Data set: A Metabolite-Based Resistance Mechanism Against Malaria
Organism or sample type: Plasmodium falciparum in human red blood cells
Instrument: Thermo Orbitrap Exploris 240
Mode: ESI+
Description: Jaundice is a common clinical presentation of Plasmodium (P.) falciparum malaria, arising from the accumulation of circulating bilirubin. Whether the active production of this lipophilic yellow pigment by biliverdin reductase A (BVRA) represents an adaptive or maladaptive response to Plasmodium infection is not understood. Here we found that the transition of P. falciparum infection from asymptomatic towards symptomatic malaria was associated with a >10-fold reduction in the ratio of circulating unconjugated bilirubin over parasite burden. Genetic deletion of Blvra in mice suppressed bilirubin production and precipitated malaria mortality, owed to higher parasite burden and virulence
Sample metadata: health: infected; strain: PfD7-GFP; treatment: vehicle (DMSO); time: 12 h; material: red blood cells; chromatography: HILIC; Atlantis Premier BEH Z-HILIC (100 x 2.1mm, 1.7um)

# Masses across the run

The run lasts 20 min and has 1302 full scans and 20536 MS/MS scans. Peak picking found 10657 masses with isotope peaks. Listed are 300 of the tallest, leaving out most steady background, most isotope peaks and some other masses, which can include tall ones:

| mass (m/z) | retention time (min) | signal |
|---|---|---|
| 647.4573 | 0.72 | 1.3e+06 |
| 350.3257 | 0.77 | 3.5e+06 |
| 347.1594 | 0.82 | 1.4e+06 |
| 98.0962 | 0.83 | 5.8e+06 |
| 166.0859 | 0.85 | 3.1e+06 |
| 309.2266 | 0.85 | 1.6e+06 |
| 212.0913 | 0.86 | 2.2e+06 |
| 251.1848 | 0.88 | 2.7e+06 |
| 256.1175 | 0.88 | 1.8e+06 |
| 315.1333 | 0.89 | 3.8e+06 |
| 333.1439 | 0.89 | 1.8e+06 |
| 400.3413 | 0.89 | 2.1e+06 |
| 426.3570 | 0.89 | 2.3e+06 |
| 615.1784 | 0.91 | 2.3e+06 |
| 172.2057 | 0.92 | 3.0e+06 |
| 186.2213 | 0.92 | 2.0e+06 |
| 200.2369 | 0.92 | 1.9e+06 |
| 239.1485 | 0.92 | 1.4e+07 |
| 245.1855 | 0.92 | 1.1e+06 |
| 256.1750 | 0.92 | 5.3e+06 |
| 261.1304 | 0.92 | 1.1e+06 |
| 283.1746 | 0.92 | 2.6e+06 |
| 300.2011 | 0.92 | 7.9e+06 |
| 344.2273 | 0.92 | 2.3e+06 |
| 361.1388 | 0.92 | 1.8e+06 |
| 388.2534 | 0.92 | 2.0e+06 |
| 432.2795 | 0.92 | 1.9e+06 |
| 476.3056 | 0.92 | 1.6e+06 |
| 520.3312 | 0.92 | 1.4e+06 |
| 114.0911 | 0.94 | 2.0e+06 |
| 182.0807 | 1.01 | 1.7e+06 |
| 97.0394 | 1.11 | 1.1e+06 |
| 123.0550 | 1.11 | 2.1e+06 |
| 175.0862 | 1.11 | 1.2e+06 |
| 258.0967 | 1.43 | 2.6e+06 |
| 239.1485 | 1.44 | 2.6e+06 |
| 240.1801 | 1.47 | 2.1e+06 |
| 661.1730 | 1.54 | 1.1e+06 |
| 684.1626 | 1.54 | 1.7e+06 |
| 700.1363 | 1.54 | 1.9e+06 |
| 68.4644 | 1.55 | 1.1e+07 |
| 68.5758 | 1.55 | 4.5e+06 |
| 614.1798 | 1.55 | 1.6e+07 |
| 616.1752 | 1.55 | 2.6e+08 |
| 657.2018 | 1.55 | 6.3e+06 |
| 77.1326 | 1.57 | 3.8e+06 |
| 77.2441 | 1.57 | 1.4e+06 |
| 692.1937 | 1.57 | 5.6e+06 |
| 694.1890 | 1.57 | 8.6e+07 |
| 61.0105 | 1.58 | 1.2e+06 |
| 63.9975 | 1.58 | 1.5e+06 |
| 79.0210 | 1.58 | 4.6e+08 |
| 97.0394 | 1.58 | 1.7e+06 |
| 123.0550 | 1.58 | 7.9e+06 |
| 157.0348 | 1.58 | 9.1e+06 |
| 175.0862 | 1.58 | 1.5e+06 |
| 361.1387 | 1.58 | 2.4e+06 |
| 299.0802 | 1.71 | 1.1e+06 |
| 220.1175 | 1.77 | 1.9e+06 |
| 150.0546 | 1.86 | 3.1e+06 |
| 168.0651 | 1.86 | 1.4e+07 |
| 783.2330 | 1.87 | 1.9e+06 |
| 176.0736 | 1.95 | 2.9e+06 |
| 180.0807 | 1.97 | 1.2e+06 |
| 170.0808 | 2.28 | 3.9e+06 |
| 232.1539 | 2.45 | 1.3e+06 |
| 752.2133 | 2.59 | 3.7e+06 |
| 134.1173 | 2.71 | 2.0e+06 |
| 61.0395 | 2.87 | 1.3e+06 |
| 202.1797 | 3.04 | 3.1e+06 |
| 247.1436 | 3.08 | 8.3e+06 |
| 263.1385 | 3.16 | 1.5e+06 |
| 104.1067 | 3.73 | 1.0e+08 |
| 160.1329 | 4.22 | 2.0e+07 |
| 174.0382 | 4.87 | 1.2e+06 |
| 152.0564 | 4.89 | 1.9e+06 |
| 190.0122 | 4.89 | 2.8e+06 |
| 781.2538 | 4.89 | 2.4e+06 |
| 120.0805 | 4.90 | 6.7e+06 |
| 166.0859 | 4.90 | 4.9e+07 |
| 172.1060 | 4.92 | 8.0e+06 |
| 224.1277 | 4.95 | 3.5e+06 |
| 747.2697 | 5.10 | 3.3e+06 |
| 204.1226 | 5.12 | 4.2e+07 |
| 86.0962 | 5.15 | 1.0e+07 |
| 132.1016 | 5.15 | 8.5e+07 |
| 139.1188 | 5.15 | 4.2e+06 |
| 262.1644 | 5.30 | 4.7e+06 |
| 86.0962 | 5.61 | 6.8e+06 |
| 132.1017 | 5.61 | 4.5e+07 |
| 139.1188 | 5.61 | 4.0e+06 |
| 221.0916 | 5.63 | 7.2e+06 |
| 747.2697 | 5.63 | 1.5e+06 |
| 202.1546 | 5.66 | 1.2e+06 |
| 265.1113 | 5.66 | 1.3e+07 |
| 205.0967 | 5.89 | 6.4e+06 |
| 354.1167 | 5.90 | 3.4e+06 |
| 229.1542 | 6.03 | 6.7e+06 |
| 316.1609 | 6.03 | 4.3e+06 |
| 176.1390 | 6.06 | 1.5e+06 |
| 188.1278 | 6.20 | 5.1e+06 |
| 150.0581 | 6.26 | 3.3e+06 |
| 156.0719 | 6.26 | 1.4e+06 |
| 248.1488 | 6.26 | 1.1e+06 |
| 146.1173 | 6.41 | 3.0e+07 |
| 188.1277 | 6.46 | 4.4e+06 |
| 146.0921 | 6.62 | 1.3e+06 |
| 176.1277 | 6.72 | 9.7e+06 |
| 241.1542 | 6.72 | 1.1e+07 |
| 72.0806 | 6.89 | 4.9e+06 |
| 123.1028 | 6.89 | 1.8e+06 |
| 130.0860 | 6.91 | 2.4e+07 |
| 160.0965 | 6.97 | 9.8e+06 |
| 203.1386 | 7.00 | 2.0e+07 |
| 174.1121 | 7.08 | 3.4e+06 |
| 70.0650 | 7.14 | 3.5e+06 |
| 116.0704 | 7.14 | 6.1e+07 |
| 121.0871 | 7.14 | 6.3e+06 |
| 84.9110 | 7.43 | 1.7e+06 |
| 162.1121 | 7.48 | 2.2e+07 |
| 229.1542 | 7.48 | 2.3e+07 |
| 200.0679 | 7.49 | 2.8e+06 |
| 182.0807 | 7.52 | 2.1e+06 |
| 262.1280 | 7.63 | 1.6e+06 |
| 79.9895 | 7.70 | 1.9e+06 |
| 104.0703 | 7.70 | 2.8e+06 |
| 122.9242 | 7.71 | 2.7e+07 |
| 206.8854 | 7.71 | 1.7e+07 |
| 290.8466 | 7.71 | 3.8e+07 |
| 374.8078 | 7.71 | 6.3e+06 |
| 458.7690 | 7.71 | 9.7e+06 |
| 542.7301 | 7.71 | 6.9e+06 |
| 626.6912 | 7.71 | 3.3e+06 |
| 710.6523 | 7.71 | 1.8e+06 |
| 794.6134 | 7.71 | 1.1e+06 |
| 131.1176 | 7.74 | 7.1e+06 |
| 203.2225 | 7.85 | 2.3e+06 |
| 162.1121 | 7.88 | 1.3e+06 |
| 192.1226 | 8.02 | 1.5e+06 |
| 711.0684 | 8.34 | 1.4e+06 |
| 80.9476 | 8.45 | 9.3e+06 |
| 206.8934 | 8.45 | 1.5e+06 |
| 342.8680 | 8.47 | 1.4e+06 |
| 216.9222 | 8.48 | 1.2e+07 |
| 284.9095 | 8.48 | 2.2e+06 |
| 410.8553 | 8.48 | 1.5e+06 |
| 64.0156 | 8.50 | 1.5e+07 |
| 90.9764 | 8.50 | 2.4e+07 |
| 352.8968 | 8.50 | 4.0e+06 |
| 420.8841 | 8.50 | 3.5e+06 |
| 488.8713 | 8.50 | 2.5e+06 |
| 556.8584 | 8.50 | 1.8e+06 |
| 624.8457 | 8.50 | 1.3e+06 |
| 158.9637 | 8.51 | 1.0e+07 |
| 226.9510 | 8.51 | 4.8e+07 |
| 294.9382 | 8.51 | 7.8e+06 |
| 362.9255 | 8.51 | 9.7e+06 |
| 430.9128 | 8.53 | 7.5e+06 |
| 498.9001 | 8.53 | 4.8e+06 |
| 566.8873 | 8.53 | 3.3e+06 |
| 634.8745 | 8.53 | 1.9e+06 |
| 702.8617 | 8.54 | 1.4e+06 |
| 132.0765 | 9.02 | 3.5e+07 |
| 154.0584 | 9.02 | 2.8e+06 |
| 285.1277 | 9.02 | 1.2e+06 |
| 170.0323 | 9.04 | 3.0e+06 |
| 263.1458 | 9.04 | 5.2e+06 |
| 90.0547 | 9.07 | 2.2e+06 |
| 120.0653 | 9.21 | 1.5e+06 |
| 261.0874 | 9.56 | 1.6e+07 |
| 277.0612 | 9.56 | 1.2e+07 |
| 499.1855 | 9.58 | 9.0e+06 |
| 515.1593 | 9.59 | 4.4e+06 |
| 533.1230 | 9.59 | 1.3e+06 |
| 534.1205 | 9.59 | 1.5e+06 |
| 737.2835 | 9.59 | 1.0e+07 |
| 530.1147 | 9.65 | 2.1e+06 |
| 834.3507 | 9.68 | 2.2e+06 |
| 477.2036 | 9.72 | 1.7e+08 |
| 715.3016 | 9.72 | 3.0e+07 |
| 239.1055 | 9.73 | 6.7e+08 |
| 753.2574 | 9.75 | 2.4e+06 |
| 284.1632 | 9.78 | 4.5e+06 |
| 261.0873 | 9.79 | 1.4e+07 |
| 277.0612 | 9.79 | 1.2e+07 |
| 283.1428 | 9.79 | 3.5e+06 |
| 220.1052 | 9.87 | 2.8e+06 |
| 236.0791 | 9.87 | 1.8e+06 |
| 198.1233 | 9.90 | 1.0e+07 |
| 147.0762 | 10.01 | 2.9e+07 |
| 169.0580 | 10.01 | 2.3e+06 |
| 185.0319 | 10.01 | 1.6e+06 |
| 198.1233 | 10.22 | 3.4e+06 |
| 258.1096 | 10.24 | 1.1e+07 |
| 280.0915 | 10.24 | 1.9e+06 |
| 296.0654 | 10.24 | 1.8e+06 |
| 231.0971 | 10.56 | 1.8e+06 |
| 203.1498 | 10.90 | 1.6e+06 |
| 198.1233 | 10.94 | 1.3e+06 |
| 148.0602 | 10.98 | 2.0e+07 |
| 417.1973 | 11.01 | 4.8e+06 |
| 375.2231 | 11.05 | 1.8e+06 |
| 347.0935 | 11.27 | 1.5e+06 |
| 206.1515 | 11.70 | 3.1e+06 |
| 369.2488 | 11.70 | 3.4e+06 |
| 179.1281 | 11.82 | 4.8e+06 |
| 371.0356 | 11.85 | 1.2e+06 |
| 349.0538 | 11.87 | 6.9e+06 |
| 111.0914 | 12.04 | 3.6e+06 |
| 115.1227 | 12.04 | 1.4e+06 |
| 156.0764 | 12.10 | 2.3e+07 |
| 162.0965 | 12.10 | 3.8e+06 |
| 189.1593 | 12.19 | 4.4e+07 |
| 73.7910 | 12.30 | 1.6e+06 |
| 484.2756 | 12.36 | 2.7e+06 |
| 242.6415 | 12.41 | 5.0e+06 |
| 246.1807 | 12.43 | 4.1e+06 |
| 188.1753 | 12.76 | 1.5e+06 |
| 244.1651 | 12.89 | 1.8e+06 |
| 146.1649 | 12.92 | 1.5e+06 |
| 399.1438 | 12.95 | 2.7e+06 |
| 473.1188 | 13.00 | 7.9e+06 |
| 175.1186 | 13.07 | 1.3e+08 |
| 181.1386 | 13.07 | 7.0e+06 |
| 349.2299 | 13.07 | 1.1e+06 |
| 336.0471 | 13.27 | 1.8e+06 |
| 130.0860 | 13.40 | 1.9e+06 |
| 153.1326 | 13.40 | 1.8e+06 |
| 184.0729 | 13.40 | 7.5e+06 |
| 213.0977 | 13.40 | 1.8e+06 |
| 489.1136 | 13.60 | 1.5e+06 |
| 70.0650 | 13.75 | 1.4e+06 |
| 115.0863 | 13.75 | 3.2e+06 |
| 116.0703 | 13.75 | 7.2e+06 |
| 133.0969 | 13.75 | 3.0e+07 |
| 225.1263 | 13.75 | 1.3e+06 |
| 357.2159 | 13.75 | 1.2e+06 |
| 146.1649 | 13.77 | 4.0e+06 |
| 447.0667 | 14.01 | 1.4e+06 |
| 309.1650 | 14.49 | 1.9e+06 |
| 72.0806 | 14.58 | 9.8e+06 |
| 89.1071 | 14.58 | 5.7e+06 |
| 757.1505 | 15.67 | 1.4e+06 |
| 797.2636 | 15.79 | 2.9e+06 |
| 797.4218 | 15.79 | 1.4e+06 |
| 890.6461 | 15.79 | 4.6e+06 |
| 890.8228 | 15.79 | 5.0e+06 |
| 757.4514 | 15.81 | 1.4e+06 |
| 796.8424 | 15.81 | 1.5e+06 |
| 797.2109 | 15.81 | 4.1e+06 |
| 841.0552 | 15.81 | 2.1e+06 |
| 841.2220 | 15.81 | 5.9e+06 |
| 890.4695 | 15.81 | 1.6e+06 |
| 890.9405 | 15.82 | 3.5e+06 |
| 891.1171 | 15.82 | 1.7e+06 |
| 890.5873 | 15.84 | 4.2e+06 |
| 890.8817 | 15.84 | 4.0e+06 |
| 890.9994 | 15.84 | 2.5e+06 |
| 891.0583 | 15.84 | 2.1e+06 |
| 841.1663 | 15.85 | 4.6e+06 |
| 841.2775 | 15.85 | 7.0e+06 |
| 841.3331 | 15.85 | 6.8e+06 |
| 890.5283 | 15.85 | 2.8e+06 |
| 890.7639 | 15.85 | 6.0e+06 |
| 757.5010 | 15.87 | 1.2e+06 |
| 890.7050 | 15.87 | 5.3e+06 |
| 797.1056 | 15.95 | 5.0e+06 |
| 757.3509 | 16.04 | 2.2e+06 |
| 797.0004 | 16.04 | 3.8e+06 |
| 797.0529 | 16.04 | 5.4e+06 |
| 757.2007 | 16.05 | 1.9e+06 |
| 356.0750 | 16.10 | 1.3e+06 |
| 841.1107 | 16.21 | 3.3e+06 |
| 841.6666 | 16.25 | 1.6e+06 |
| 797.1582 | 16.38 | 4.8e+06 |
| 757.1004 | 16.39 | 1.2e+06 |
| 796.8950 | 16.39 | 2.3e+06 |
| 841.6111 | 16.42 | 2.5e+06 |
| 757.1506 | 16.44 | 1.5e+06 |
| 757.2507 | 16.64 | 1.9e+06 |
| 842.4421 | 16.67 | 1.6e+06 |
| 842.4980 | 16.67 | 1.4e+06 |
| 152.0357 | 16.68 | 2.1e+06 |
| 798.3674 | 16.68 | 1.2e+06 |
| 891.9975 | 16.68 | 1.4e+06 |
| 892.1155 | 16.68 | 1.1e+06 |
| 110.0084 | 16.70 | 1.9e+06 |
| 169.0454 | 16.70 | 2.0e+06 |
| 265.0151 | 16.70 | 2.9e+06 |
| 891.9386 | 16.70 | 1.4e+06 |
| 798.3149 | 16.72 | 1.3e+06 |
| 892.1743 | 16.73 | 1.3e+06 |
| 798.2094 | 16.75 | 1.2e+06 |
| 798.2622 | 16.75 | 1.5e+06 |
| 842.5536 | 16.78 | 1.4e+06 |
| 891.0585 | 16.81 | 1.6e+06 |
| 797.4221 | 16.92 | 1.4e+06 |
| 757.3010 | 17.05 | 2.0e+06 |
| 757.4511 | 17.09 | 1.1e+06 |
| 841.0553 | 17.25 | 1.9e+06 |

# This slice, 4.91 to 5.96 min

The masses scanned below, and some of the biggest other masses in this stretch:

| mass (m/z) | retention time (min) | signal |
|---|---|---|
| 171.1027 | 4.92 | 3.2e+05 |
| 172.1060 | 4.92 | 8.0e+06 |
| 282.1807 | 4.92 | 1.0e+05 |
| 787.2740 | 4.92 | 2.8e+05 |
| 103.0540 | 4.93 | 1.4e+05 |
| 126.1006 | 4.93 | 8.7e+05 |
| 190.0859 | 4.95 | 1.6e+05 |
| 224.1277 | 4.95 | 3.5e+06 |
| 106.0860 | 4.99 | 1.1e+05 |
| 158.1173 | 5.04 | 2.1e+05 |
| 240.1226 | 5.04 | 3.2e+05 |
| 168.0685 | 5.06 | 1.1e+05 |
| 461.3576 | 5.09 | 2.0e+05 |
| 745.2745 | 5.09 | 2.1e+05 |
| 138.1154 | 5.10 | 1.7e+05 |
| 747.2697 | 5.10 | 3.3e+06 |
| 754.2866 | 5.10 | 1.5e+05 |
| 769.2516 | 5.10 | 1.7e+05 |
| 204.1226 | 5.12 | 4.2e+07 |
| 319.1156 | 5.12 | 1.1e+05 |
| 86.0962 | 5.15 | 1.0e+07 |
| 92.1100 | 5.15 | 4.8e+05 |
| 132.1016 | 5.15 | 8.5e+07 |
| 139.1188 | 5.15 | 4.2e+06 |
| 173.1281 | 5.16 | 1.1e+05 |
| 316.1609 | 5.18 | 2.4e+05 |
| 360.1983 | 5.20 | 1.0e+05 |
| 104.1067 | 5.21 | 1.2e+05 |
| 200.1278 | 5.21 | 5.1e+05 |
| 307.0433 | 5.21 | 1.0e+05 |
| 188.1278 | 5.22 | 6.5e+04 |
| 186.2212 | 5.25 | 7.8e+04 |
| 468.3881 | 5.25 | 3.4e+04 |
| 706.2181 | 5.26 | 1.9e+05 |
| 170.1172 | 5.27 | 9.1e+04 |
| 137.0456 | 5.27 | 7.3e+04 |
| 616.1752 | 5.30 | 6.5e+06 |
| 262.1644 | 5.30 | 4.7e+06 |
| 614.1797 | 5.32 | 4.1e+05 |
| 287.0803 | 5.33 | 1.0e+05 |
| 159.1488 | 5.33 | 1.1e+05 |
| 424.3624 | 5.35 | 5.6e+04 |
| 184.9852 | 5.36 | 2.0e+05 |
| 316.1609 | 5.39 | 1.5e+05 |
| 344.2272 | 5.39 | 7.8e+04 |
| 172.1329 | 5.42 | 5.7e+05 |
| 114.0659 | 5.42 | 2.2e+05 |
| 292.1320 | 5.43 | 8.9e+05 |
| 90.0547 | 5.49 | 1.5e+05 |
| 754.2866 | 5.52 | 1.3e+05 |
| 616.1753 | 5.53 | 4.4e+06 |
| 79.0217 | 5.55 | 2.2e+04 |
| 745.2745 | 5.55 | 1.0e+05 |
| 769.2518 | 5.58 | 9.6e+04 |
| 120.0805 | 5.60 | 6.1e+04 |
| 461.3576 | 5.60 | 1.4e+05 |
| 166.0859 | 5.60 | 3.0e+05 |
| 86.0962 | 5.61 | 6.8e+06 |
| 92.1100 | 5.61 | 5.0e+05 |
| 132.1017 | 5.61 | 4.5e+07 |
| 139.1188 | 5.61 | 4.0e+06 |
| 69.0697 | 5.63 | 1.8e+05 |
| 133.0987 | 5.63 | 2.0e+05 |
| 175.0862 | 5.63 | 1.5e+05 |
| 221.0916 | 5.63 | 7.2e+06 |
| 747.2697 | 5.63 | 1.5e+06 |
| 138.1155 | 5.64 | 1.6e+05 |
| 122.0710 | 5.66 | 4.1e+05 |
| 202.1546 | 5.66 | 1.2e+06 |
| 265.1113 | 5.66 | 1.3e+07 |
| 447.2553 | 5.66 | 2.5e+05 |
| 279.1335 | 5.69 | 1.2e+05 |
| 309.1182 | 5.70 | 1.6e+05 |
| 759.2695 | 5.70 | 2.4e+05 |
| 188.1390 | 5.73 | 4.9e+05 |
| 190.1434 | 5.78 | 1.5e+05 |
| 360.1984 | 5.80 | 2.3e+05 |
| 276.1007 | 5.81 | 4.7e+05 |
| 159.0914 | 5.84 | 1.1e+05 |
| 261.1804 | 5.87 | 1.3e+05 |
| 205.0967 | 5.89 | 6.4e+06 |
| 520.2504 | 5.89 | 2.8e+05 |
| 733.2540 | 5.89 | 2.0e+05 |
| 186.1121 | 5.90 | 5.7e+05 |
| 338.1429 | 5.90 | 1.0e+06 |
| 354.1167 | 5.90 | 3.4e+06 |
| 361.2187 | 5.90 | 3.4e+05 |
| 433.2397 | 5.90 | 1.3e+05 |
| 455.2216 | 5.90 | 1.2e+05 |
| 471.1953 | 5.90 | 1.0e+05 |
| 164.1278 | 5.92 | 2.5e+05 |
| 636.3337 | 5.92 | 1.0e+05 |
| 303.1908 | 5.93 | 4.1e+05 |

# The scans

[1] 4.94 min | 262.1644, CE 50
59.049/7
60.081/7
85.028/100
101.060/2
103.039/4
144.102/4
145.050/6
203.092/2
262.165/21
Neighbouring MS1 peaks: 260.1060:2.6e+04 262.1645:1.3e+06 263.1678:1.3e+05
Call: [M+H]+ of CAR 5:0;O, C12H23NO5 (rule-based lipid annotation).
Peak assignments: 262.165 precursor; 145.050 C6H9O4+; 85.028 C4H5O2+; 60.081 C3H10N+; 59.049 C3H7O+

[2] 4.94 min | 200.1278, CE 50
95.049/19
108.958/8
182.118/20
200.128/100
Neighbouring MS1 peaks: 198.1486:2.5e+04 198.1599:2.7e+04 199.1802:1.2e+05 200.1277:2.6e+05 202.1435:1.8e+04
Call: The ion is C10H18NO3+.
Peak assignments: 200.128 precursor; 182.118 C10H16NO2+; 95.049 C6H7O+

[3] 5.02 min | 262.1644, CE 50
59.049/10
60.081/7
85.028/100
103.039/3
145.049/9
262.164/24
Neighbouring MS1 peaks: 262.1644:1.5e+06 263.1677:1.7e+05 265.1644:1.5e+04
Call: Fragments are those of a acylcarnitine. Mass fits CAR 5:0;O, C12H23NO5, as [M+H]+.
Peak assignments: 262.164 precursor; 145.049 C6H9O4+; 85.028 C4H5O2+; 60.081 C3H10N+; 59.049 C3H7O+

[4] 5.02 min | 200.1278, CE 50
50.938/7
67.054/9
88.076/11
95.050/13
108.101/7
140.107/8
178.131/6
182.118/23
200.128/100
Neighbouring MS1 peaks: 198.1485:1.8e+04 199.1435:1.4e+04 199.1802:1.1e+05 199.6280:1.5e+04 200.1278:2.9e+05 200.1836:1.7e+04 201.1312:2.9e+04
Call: Ion C10H18NO3+, likely [M+H]+ of C10H17NO3; structure open.
Peak assignments: 200.128 precursor; 182.118 C10H16NO2+; 140.107 C8H14NO+; 95.050 C6H7O+; 88.076 C4H10NO+; 67.054 C5H7+

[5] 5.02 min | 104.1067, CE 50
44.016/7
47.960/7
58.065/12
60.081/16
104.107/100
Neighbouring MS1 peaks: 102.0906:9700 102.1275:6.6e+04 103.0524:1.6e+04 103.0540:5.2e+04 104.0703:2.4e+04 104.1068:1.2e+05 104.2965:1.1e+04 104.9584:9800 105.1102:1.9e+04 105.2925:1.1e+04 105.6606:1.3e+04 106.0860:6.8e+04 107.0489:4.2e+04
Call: The ion is C5H14NO+. Likely class: Organonitrogen compounds.
Peak assignments: 104.107 precursor; 60.081 C3H10N+; 58.065 C3H8N+

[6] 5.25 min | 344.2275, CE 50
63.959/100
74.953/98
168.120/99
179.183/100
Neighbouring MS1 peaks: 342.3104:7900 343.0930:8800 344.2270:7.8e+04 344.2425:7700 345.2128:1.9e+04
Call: Ion formula probably C14H34NO8+. A better scan would help confirm this. Some main peaks are unassigned, so the spectrum may be mixed.

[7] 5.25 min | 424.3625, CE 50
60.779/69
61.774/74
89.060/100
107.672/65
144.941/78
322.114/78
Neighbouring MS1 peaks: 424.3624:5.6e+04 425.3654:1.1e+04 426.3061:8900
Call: [M+NH4]+ of C22H46O6; a weak lead is Laureth-5, CCCCCCCCCCCCOCCOCCOCCOCCOCCO or something close to it. Some main peaks are unassigned, so the spectrum may be mixed.

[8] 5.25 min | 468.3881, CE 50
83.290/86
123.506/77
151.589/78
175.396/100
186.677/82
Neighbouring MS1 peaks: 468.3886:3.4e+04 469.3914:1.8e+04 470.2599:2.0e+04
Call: Ion formula probably C24H54NO7+. A better scan would help confirm this. Some main peaks are unassigned, so the spectrum may be mixed.

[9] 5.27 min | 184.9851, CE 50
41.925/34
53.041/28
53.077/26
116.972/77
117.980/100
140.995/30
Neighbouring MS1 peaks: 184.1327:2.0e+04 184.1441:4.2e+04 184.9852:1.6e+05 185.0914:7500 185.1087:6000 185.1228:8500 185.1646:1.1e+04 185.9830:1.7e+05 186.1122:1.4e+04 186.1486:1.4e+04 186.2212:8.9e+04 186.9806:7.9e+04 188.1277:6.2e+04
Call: Likely inorganic or metal-containing ion.

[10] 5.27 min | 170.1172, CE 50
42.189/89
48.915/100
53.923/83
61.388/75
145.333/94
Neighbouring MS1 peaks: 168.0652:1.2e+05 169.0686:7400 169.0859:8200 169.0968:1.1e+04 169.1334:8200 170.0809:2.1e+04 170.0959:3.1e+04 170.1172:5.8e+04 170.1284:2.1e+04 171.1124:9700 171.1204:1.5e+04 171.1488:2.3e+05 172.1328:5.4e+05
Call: The ion is C9H16NO2+. A better scan would help confirm this. Some main peaks are unassigned, so the spectrum may be mixed. The spectrum may be mixed.

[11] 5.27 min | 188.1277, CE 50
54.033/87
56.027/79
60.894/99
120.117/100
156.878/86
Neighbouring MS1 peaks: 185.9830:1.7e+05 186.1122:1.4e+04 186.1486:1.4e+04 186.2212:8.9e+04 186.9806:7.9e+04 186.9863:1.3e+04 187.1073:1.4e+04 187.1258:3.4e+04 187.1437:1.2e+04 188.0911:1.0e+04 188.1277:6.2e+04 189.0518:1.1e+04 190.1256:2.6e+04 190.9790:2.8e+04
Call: Ion C9H18NO3+, likely [M+H]+ of C9H17NO3; structure open. Some main peaks are unassigned, so the spectrum may be mixed.

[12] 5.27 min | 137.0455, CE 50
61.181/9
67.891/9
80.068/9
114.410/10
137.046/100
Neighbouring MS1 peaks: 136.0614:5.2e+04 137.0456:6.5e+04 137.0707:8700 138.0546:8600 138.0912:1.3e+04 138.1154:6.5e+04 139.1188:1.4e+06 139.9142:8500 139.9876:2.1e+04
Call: The ion is C5H5N4O+. A better scan would help confirm this.

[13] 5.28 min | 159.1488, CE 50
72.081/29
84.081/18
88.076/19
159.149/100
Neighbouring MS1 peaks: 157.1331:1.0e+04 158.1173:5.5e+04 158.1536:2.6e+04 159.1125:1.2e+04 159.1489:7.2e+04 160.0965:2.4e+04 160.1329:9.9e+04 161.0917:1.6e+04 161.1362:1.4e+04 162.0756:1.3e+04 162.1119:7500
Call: Likely 2-(4-ethylpiperazin-1-yl)ethanol, CCN1CCN(CCO)CC1 (C8H18N2O, [M+H]+). Likely class: Diazinanes.
Possible structures for C8H18N2O [M+H]+ (probability): 0.77 2-(4-ethylpiperazin-1-yl)ethanol, CCN1CCN(CCO)CC1; 0.23 none of these
Peak assignments: 159.149 precursor; 88.076 C4H10NO+; 84.081 C5H10N+; 72.081 C4H10N+

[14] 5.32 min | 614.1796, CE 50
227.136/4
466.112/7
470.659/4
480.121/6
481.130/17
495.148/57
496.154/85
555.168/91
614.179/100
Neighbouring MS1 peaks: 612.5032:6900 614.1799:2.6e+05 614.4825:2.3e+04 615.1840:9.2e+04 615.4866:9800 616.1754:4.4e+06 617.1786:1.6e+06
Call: Formula: undetermined. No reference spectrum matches.

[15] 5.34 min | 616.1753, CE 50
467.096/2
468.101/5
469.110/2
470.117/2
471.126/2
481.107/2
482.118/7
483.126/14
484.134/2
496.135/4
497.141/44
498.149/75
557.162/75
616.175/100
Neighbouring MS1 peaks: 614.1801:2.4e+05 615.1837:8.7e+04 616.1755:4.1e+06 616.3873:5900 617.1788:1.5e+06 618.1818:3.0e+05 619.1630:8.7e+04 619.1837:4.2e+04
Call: Ranked ion formulas (unconfirmed): C28H30N3O13+, score 0.08. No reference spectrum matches.

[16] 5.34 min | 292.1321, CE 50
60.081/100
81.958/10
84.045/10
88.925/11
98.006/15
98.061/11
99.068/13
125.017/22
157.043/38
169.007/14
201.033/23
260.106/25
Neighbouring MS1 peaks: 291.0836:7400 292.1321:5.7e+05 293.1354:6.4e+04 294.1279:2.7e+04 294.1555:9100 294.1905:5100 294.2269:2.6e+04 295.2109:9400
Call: Precursor loses CH4O to 260.106. Ranked ion formulas (unconfirmed): C11H22N3O4S+, score 0.70. If right, neutral C11H21N3O4S, [M+H]+. Under C11H22N3O4S+: assigned product ions: 260.106 C10H18N3O3S+, 157.043 C6H9N2OS+, 125.017 C5H5N2S+, 98.061 C5H8NO+, 98.006 C4H4NS+, 84.045 C4H6NO+, 60.081 C3H10N+. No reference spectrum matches.

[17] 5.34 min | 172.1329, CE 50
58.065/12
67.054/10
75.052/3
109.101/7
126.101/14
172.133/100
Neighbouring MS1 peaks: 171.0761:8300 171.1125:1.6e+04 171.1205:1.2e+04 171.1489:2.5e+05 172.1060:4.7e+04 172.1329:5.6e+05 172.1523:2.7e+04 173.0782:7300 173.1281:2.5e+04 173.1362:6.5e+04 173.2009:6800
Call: The ion is C9H18NO2+.
Peak assignments: 172.133 precursor; 109.101 C8H13+; 67.054 C5H7+; 58.065 C3H8N+

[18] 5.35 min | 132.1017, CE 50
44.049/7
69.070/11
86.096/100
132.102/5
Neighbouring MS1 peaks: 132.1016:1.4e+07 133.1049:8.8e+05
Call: [M+H]+ of C6H13NO2; probably Leucine, CC(C)CC(N)C(=O)O or a near isomer. Likely class: Carboxylic acids and derivatives.
Peak assignments: 132.102 precursor; 86.096 C5H12N+; 69.070 C5H9+; 44.049 C2H6N+

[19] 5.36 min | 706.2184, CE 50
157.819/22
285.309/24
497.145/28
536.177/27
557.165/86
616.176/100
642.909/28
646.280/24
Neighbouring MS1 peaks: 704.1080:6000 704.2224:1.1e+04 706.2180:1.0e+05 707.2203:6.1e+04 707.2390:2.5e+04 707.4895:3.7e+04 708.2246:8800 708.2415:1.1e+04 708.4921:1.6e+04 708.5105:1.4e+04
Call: Ranked ion formulas (unconfirmed): C40H37NO9P+, score 0.35. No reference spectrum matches.

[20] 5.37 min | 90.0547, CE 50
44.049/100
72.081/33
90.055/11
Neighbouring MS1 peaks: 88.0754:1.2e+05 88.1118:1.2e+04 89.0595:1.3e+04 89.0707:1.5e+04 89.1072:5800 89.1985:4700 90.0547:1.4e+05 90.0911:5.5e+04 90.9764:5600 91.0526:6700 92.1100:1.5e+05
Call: Tentatively Alanine, CC(N)C(=O)O (C3H7NO2, [M+H]+). Likely class: Carboxylic acids and derivatives.
Possible structures for C3H7NO2 [M+H]+ (probability): 0.51 Alanine, CC(N)C(=O)O; 0.13 Sarcosine, CNCC(=O)O; 0.36 none of these
Peak assignments: 90.055 precursor; 44.049 C2H6N+

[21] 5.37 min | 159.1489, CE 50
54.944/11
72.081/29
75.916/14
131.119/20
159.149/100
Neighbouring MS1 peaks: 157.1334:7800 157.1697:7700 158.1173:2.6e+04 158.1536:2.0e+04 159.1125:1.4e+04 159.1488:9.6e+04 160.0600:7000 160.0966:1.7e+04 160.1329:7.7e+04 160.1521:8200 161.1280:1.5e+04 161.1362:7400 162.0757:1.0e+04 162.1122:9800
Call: Ion C8H19N2O+, likely [M+H]+ of C8H18N2O; structure open.

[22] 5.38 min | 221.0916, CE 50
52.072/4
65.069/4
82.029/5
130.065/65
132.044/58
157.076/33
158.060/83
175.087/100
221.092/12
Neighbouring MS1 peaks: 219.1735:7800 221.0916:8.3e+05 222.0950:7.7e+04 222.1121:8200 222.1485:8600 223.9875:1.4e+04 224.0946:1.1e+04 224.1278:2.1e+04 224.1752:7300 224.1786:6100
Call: Tentatively Oxindolylalanine, NC(CC1C(=O)Nc2ccccc21)C(=O)O (C11H12N2O3, [M+H]+). Likely class: Indoles and derivatives.
Possible structures for C11H12N2O3 [M+H]+ (probability): 0.63 Oxindolylalanine, NC(CC1C(=O)Nc2ccccc21)C(=O)O; 0.04 O=C(O)C1CC2c3ccccc3NOC2N1; 0.04 2-(3-amino-2-oxo-3,4-dihydro-1H-quinolin-4-yl)acetic acid, NC1C(=O)Nc2ccccc2C1CC(=O)O; 0.03 O=C(O)C1CC2(O)c3ccccc3NC2N1; 0.26 none of these
Peak assignments: 221.092 precursor; 175.087 C10H11N2O+; 158.060 C10H8NO+; 157.076 C10H9N2+; 132.044 C8H6NO+; 130.065 C9H8N+; 82.029 C4H4NO+

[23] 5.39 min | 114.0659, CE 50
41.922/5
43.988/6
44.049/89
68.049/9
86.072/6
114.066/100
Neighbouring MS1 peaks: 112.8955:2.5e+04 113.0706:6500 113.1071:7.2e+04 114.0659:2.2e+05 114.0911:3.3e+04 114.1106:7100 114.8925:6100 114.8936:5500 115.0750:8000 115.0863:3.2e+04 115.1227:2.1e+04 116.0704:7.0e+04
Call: Likely Creatinine, CN1CC(=O)NC1=N (C4H7N3O, [M+H]+).
Possible structures for C4H7N3O [M+H]+ (probability): 0.85 Creatinine, CN1CC(=O)NC1=N; 0.15 none of these
Peak assignments: 114.066 precursor; 86.072 C3H8N3+; 44.049 C2H6N+

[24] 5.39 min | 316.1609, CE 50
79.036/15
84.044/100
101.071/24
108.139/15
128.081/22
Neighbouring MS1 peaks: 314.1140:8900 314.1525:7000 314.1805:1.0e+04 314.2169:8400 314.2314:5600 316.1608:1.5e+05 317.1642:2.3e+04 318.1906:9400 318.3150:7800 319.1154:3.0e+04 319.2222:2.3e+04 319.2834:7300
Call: Ion C12H22N5O5+, likely [M+H]+ of C12H21N5O5; structure open. Likely class: Carboxylic acids and derivatives.
Possible structures for C12H21N5O5 [M+H]+ (probability): 0.41 N2-Acetyl-glutaminyl-glutamamide, CC(=O)NC(CCC(N)=O)C(=O)NC(CCC(N)=O)C(N)=O; 0.59 none of these
Peak assignments: 128.081 C5H10N3O+; 101.071 C4H9N2O+; 84.044 C4H6NO+

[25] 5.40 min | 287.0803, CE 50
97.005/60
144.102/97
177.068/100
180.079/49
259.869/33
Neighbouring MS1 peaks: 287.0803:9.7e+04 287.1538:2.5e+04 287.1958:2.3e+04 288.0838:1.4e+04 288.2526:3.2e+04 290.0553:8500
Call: Ion formula probably C9H21O6P2+. Some main peaks are unassigned, so the spectrum may be mixed.

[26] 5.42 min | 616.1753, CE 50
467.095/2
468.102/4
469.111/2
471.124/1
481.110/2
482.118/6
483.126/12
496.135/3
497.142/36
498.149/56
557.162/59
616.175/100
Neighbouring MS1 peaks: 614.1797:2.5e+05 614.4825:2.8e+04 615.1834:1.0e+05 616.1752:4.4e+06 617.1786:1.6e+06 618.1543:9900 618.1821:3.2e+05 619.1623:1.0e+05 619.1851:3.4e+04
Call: Ranked ion formulas (unconfirmed): C24H36NNaO14P+, score 0.32. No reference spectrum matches.

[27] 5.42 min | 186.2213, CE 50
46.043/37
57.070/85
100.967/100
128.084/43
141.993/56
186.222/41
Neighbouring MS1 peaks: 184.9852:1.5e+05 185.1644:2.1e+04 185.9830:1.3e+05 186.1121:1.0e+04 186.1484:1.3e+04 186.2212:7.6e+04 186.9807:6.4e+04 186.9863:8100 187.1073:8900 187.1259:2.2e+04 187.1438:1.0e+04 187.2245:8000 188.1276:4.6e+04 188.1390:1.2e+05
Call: Ion formula probably C12H28N+. Some main peaks are unassigned, so the spectrum may be mixed. The spectrum may be mixed.

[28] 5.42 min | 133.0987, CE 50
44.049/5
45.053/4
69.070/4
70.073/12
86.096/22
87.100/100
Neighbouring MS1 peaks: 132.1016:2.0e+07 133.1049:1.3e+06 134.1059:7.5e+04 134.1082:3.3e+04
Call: By mass alone: 86.096 C5H12N+, 44.049 C2H6N+. Formula: undetermined. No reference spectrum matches. The spectrum may be mixed.

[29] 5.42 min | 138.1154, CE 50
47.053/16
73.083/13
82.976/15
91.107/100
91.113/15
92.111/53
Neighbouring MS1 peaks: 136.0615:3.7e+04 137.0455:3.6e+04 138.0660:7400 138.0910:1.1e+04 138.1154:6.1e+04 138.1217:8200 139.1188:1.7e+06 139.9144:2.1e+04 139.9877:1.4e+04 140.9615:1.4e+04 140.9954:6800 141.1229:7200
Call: Precursor loses CH2O2 to 92.111, C3H9NO2 to 47.053. Formula: undetermined. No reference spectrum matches.

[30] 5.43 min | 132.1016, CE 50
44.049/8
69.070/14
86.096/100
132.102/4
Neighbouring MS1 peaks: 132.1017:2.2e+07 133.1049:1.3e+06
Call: [M+H]+ of C6H13NO2; probably Leucine, CC(C)CC(N)C(=O)O or a near isomer. Likely class: Carboxylic acids and derivatives.
Possible structures for C6H13NO2 [M+H]+ (probability): 0.41 Leucine, CC(C)CC(N)C(=O)O; 0.59 none of these
Peak assignments: 132.102 precursor; 86.096 C5H12N+; 69.070 C5H9+; 44.049 C2H6N+

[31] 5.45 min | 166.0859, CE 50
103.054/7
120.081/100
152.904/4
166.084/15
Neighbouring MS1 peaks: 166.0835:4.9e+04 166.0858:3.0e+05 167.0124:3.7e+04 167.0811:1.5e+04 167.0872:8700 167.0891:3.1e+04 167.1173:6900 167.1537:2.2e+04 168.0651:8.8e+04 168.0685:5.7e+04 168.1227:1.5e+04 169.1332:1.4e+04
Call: Ion C9H12NO2+, likely [M+H]+ of C9H11NO2; structure open.
Possible structures for C9H11NO2 [M+H]+ (probability): 0.37 Phenylalanine, NC(Cc1ccccc1)C(=O)O; 0.63 none of these
Peak assignments: 166.084 precursor; 120.081 C8H10N+; 103.054 C8H7+

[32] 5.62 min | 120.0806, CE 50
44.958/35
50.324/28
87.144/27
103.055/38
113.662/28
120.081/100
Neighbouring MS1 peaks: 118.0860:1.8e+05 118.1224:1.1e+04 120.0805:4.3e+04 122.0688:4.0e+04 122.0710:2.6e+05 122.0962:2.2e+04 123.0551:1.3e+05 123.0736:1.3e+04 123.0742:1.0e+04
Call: The ion is C8H10N+. Possibly formed in the source.

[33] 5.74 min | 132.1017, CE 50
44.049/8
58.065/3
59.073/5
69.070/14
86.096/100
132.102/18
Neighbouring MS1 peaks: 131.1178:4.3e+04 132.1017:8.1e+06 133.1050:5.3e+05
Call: [M+H]+ of C6H13NO2; probably Leucine, CC(C)CC(N)C(=O)O or a near isomer. Likely class: Carboxylic acids and derivatives.
Peak assignments: 132.102 precursor; 86.096 C5H12N+; 69.070 C5H9+; 44.049 C2H6N+

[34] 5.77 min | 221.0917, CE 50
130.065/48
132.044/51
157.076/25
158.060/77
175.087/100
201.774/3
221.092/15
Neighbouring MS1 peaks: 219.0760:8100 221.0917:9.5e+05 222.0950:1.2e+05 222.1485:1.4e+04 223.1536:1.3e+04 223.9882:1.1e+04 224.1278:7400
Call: Tentatively Oxindolylalanine, NC(CC1C(=O)Nc2ccccc21)C(=O)O (C11H12N2O3, [M+H]+). Likely class: Indoles and derivatives.
Possible structures for C11H12N2O3 [M+H]+ (probability): 0.64 Oxindolylalanine, NC(CC1C(=O)Nc2ccccc21)C(=O)O; 0.04 O=C(O)C1CC2c3ccccc3NOC2N1; 0.04 2-(3-amino-2-oxo-3,4-dihydro-1H-quinolin-4-yl)acetic acid, NC1C(=O)Nc2ccccc2C1CC(=O)O; 0.03 O=C(O)C1CC2(O)c3ccccc3NC2N1; 0.25 none of these
Peak assignments: 221.092 precursor; 175.087 C10H11N2O+; 158.060 C10H8NO+; 157.076 C10H9N2+; 132.044 C8H6NO+; 130.065 C9H8N+

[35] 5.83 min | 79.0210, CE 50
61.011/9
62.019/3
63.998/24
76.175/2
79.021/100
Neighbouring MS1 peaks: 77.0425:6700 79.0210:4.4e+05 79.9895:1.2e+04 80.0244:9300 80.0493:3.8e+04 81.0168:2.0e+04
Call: [M+H]+ of C2H6OS: Dimethyl sulfoxide, C[S+](C)[O-].
Possible structures for C2H6OS [M+H]+ (probability): 0.90 Dimethyl sulfoxide, C[S+](C)[O-]; 0.10 none of these
Peak assignments: 79.021 precursor; 61.011 C2H5S+

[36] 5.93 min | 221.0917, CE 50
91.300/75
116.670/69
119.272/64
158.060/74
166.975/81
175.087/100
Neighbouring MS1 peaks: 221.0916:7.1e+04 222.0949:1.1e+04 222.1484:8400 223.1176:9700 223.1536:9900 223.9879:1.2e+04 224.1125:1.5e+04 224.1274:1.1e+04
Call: Ion C11H13N2O3+, likely [M+H]+ of C11H12N2O3; structure open. Some main peaks are unassigned, so the spectrum may be mixed.

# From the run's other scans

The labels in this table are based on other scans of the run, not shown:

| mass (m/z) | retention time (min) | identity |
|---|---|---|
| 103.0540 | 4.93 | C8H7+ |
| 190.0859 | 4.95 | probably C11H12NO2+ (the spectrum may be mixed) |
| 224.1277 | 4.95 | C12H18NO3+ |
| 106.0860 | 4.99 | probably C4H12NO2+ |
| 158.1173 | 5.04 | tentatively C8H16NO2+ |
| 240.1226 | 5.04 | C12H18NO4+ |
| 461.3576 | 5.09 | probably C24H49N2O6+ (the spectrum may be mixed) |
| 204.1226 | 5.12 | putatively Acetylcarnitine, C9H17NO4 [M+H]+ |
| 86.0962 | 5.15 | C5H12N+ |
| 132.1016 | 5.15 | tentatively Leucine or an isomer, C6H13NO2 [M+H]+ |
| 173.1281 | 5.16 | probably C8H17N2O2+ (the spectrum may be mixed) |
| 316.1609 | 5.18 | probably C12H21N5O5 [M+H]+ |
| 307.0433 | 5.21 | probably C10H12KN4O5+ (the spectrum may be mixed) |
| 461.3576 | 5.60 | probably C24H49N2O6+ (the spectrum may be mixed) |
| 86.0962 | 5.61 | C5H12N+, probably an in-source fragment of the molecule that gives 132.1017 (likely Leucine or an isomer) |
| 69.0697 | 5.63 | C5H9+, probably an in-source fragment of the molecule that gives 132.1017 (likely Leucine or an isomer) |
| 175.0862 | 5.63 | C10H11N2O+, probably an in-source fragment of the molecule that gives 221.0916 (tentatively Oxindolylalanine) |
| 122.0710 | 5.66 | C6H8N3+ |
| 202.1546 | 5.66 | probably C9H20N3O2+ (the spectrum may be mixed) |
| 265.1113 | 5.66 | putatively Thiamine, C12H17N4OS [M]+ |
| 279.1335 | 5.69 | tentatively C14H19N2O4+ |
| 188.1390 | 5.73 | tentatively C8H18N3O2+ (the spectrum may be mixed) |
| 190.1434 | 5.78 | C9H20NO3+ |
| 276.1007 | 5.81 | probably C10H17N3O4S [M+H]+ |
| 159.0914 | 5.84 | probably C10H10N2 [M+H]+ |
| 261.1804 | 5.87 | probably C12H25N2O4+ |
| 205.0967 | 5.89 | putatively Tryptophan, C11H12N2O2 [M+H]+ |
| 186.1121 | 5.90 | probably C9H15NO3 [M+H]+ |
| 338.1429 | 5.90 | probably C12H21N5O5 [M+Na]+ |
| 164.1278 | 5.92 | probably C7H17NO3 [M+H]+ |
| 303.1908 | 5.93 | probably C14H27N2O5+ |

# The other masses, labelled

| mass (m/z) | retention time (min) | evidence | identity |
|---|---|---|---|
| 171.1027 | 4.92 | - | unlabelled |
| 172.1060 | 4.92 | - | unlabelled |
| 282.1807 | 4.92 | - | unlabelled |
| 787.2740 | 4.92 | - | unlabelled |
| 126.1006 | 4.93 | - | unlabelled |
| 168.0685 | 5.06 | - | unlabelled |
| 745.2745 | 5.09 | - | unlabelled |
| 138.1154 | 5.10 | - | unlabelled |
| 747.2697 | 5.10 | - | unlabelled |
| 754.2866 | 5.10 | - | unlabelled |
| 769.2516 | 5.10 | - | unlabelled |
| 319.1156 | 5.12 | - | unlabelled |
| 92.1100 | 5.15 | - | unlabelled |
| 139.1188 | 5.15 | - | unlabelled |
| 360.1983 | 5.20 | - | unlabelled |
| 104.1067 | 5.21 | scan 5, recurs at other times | C5H14NO+ (perhaps background, or a peak's tail) |
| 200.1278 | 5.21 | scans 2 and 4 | probably C10H17NO3 [M+H]+ |
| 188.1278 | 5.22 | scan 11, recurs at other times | probably C9H17NO3 [M+H]+ (the spectrum may be mixed) (perhaps background, or a peak's tail) |
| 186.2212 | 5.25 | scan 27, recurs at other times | tentatively C12H28N+ (the spectrum may be mixed) (perhaps background, or a peak's tail) |
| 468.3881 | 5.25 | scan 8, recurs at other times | tentatively C24H54NO7+ (the spectrum may be mixed) (perhaps background, or a peak's tail) |
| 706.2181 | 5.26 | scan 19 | unlabelled |
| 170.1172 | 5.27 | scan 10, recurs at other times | probably C9H16NO2+ (the spectrum may be mixed) (perhaps background, or a peak's tail) |
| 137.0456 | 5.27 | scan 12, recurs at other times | probably C5H5N4O+ (perhaps background, or a peak's tail) |
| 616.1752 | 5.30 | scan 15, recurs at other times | unlabelled (perhaps background, or a peak's tail) |
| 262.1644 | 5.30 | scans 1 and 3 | CAR 5:0;O, C12H23NO5 [M+H]+ |
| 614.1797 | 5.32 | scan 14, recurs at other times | unlabelled (perhaps background, or a peak's tail) |
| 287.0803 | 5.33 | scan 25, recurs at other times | tentatively C9H21O6P2+ (the spectrum may be mixed) (perhaps background, or a peak's tail) |
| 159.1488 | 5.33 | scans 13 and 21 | likely 2-(4-ethylpiperazin-1-yl)ethanol, C8H18N2O [M+H]+ |
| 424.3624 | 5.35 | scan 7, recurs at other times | tentatively Laureth-5 or an isomer, C22H46O6 [M+NH4]+ (the spectrum may be mixed), usually a lab contaminant (perhaps background, or a peak's tail) |
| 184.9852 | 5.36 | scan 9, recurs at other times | probably an inorganic or metal-containing ion (perhaps background, or a peak's tail) |
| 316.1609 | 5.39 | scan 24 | probably C12H21N5O5 [M+H]+ |
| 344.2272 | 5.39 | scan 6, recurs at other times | tentatively C14H34NO8+ (the spectrum may be mixed) (perhaps background, or a peak's tail) |
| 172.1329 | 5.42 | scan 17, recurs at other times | C9H18NO2+ (perhaps background, or a peak's tail) |
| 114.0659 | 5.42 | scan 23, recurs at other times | likely Creatinine, C4H7N3O [M+H]+ (perhaps background, or a peak's tail) |
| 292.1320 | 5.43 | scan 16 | unlabelled |
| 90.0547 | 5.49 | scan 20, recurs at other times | tentatively Alanine, C3H7NO2 [M+H]+ (perhaps background, or a peak's tail) |
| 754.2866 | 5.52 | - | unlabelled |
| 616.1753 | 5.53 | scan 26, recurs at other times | unlabelled (perhaps background, or a peak's tail) |
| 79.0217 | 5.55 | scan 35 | Dimethyl sulfoxide, C2H6OS [M+H]+, usually a lab contaminant |
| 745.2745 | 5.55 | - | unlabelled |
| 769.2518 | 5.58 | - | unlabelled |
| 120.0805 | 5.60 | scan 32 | probably C8H10N+ |
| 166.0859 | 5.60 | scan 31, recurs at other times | probably C9H11NO2 [M+H]+ (perhaps background, or a peak's tail) |
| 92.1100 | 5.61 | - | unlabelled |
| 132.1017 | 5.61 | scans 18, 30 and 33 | likely Leucine or an isomer, C6H13NO2 [M+H]+ |
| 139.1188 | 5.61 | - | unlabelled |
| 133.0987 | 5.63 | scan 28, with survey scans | probably an isotope peak of 132.1017 |
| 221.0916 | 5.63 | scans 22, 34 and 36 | tentatively Oxindolylalanine, C11H12N2O3 [M+H]+ |
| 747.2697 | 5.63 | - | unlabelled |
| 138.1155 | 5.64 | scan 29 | unlabelled |
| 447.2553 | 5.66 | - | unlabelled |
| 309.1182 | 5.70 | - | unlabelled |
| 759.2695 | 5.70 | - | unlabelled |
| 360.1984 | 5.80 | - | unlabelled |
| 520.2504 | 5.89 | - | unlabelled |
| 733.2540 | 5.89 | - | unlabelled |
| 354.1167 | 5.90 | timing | probably [M+K]+ of the molecule that gives 338.1429 (C12H21N5O5) |
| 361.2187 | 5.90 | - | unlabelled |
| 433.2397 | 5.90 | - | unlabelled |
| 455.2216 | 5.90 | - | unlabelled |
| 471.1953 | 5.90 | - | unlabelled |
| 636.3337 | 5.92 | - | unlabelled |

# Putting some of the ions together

- At 5.61 min, 3 masses probably come from one molecule, likely Leucine or an isomer (C6H13NO2): 132.1017 [M+H]+, 69.0697 fragment and 86.0962 fragment.
- At 5.63 min, 2 masses probably come from one molecule, tentatively Oxindolylalanine (C11H12N2O3): 221.0916 [M+H]+ and 175.0862 fragment.
- At 5.90 min, 2 masses probably come from one molecule, C12H21N5O5: 338.1429 [M+Na]+ and 354.1167 [M+K]+.